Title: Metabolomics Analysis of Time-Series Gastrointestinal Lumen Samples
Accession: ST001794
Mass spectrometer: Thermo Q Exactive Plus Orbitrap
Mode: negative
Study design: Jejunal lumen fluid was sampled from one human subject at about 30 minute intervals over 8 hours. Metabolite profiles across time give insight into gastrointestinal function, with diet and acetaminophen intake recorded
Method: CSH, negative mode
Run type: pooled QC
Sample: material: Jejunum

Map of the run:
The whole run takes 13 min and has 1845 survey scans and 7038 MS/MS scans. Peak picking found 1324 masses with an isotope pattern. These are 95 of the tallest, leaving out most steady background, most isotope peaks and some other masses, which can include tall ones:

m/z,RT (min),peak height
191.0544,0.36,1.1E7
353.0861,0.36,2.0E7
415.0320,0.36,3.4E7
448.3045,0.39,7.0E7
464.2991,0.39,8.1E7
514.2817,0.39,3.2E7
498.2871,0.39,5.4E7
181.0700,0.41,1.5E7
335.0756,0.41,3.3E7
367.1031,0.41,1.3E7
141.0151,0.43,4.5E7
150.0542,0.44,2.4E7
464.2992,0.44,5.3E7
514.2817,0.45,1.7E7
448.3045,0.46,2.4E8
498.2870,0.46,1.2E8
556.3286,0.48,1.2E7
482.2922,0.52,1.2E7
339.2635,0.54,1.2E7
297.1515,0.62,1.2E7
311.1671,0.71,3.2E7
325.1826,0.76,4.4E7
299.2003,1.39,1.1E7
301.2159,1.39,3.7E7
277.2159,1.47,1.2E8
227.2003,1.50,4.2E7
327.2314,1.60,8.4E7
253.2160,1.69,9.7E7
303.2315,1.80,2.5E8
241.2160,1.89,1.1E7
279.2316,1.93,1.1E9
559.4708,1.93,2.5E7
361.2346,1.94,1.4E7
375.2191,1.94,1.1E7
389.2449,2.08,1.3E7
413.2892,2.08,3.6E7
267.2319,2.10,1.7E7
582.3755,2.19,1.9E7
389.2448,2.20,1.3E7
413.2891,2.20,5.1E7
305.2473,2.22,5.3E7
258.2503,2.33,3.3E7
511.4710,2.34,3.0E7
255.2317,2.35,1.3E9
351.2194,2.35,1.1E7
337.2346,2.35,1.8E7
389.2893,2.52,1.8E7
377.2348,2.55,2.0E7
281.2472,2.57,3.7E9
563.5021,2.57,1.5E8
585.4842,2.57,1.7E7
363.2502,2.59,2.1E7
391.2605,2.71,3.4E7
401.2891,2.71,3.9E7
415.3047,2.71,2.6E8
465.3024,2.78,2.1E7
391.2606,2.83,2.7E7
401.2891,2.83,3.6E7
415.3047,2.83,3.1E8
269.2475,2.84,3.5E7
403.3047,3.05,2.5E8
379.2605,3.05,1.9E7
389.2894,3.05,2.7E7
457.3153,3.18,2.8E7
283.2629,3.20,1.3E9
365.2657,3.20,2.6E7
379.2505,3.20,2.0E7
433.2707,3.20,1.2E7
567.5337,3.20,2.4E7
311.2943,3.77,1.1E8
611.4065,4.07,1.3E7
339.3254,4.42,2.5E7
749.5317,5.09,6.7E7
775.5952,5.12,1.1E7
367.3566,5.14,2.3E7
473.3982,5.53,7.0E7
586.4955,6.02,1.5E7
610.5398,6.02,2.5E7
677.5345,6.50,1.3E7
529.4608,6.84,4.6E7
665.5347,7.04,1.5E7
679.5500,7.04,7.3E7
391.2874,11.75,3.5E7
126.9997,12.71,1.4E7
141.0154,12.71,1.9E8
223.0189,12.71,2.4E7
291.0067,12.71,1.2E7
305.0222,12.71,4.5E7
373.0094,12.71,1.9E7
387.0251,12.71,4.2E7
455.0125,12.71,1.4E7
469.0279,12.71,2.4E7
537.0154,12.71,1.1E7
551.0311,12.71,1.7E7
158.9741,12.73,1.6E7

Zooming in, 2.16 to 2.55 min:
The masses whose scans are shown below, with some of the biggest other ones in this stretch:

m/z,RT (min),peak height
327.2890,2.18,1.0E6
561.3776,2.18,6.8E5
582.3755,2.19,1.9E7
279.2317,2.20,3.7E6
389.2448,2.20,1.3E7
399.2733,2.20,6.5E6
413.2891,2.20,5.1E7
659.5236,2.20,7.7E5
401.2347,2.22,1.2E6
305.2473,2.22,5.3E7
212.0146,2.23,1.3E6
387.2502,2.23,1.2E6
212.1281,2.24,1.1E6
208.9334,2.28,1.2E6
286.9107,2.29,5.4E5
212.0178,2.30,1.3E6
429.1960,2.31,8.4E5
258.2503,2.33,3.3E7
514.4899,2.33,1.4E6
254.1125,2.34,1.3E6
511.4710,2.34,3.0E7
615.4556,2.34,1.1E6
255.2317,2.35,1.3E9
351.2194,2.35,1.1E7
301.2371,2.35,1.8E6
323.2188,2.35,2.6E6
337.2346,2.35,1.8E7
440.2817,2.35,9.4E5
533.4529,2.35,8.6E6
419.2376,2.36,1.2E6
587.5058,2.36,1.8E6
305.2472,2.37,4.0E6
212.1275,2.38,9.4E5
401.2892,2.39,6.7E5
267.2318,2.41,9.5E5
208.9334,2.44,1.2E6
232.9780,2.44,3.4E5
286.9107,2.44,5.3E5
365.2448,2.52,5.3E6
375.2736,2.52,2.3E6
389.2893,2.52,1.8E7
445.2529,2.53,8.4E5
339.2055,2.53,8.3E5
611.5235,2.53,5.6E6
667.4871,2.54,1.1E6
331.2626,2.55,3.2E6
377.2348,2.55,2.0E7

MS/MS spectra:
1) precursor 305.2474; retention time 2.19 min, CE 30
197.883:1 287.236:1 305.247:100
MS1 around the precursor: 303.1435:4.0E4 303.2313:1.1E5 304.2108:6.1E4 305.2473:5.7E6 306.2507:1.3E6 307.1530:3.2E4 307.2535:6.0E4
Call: Likely formula C20H34O2 ([M-H]-, ion C20H33O2-). A better scan would help confirm this. (p = 0.71).
Peak assignments:
287.236 = C20H31O- loss of H2O
305.247 = C20H33O2- (precursor)

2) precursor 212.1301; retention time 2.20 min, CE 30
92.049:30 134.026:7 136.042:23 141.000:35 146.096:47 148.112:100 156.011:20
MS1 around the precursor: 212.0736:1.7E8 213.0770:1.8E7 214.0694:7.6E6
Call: Unknown. The spectrum may be mixed.

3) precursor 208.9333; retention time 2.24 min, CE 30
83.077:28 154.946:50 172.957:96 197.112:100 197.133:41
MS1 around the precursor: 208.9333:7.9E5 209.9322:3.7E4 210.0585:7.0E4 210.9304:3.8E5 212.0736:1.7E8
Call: Composition C7H4Cl3O-; not identified further. A better scan would help confirm this.

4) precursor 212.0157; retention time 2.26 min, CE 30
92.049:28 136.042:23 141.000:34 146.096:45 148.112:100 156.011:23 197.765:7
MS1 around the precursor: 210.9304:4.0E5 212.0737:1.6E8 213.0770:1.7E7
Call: Unassigned. The spectrum may be mixed.

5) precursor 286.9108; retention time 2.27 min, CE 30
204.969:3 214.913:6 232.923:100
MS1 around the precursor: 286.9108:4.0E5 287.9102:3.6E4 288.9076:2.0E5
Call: Reads as metal adduct ion. (p = 0.62)

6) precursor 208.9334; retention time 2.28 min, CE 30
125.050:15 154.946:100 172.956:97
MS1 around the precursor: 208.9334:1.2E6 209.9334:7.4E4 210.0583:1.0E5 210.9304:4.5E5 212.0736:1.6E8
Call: Composition C7H4Cl3O-; not identified further. (p = 0.98).
Peak assignments:
172.956 = C7H3Cl2O- loss of HCl

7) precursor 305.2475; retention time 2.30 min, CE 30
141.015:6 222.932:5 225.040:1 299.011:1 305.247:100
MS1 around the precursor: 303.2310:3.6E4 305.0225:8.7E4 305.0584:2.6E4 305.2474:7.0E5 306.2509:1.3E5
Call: Composition C20H33O2-; not identified further.

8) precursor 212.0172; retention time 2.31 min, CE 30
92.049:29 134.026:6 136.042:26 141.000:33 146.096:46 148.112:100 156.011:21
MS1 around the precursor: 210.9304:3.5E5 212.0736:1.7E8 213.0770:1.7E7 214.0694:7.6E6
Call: Not annotated. The spectrum may be mixed.

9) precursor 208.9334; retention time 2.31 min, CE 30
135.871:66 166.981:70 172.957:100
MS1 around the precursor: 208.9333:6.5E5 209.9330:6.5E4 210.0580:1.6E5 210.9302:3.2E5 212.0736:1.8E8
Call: Composition C7H4Cl3O-; not identified further. A better scan would help confirm this.

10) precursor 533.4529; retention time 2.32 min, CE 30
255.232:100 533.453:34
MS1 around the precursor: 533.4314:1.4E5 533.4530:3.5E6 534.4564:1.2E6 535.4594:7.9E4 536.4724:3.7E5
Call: Composition C32H62NaO4-; not identified further. Another ion of the same compound would help confirm this. (p = 0.93).
Peak assignments:
255.232 = C16H31O2-
533.453 = C32H62NaO4- (precursor)

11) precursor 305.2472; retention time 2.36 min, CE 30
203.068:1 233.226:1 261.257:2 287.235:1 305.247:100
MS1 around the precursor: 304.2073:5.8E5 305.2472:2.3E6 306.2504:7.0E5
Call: Likely formula C20H34O2 ([M-H]-, ion C20H33O2-). (p = 0.97). Likely class: Fatty Acyls.
Peak assignments:
233.226 = C17H29- loss of C3H4O2
261.257 = C19H33- loss of CO2
287.235 = C20H31O- loss of H2O
305.247 = C20H33O2- (precursor)

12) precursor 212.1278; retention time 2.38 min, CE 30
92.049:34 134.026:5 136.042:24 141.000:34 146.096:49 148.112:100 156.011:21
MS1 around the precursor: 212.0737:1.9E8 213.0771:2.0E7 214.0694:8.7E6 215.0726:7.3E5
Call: Mass differences fit CH2O2 + H2O to 148.112. The spectrum may be mixed.

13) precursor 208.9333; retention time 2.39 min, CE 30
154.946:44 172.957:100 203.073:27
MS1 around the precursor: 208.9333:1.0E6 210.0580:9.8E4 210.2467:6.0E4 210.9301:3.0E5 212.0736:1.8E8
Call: Likely formula C7H5Cl3O ([M-H]-, ion C7H4Cl3O-). A better scan would help confirm this. (p = 0.83).
Peak assignments:
172.957 = C7H3Cl2O- loss of HCl

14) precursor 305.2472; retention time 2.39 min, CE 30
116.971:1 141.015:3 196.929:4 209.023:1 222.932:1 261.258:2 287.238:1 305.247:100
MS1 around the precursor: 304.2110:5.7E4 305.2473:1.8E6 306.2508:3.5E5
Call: Composition C20H33O2-; not identified further.

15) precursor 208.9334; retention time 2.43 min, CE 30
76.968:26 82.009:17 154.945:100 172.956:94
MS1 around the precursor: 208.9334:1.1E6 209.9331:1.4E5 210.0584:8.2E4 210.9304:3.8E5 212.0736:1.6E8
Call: Likely formula C7H5Cl3O ([M-H]-, ion C7H4Cl3O-). A better scan would help confirm this. (p = 0.75).
Peak assignments:
172.956 = C7H3Cl2O- loss of HCl

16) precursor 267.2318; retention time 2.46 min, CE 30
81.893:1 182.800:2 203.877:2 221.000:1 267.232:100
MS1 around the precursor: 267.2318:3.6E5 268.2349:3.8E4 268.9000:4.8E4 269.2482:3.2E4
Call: Ion formula probably C17H31O2-.

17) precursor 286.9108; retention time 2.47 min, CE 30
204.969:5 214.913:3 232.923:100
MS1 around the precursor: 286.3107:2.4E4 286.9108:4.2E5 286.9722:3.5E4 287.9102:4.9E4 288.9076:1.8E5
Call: Reads as metal adduct ion. (p = 0.62)

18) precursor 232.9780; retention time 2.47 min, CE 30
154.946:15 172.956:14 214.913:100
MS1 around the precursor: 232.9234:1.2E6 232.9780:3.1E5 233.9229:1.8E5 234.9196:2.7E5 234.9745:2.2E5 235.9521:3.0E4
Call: Reads as inorganic or metal-containing ion. (p = 0.80) The spectrum may be mixed.

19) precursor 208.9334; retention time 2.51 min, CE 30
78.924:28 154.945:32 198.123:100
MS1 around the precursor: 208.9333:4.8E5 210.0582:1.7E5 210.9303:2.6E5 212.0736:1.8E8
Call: Composition C7H4Cl3O-; not identified further. A better scan would help confirm this. Much of the strong signal is not assigned to this ion.

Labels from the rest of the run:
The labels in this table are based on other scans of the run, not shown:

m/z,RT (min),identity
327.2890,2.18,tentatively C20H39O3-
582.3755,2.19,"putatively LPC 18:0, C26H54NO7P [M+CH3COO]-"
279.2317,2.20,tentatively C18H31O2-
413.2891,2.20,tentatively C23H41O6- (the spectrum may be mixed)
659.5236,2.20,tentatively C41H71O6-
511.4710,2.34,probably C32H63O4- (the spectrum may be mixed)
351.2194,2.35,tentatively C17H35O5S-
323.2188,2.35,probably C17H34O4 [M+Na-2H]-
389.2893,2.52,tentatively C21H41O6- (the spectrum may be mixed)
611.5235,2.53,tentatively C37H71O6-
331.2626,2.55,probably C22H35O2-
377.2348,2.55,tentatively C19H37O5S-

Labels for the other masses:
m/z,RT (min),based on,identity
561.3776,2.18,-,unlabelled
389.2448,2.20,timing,probably [M+Cl]- of the molecule that gives 413.2891 (tentatively C21H38O4)
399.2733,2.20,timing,probably [M+HCOO]- of the molecule that gives 413.2891 (tentatively C21H38O4)
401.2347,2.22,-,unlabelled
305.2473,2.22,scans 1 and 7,probably C20H34O2 [M-H]-
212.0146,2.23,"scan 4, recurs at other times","unlabelled (perhaps background, or a peak's tail)"
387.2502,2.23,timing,probably [M-H+CH3COONa]- of the molecule that gives 305.2473 (C20H34O2)
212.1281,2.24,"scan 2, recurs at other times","unlabelled (perhaps background, or a peak's tail)"
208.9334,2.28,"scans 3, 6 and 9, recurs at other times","probably C7H4Cl3O- (perhaps background, or a peak's tail)"
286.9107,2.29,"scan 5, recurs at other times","probably a metal adduct ion (perhaps background, or a peak's tail)"
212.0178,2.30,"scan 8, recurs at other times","unlabelled (perhaps background, or a peak's tail)"
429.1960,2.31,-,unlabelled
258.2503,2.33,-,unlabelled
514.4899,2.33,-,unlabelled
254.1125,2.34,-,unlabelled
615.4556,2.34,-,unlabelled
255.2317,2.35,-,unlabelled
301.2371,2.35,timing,probably [M-H]- of the molecule that gives 323.2188 (C17H34O4)
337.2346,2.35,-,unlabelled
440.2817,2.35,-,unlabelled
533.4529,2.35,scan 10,probably C32H62NaO4-
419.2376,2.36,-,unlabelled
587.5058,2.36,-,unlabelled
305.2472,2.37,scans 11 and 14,probably C20H34O2 [M-H]-
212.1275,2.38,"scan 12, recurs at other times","unlabelled (perhaps background, or a peak's tail)"
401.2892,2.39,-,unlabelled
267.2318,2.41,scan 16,tentatively C17H31O2-
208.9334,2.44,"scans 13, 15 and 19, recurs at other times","probably C7H5Cl3O [M-H]- (perhaps background, or a peak's tail)"
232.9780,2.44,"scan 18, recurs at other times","probably an inorganic or metal-containing ion (perhaps background, or a peak's tail)"
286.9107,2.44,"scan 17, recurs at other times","probably a metal adduct ion (perhaps background, or a peak's tail)"
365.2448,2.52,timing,probably [M+Cl]- of the molecule that gives 389.2893 (tentatively C19H38O4)
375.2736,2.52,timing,probably [M+HCOO]- of the molecule that gives 389.2893 (tentatively C19H38O4)
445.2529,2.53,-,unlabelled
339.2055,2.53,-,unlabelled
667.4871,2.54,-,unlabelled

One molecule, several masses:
- At 2.20 min, 3 masses probably come from one molecule, C21H38O4: 413.2891 [M+CH3COO]-, 399.2733 [M+HCOO]- and 389.2448 [M+Cl]-.
- At 2.22 min, 2 masses probably come from one molecule, C20H34O2: 305.2473 [M-H]- and 387.2502 [M-H+CH3COONa]-.
- At 2.35 min, 2 masses probably come from one molecule, C17H34O4: 323.2188 [M+Na-2H]- and 301.2371 [M-H]-.
- At 2.52 min, 3 masses probably come from one molecule, C19H38O4: 389.2893 [M+CH3COO]-, 375.2736 [M+HCOO]- and 365.2448 [M+Cl]-.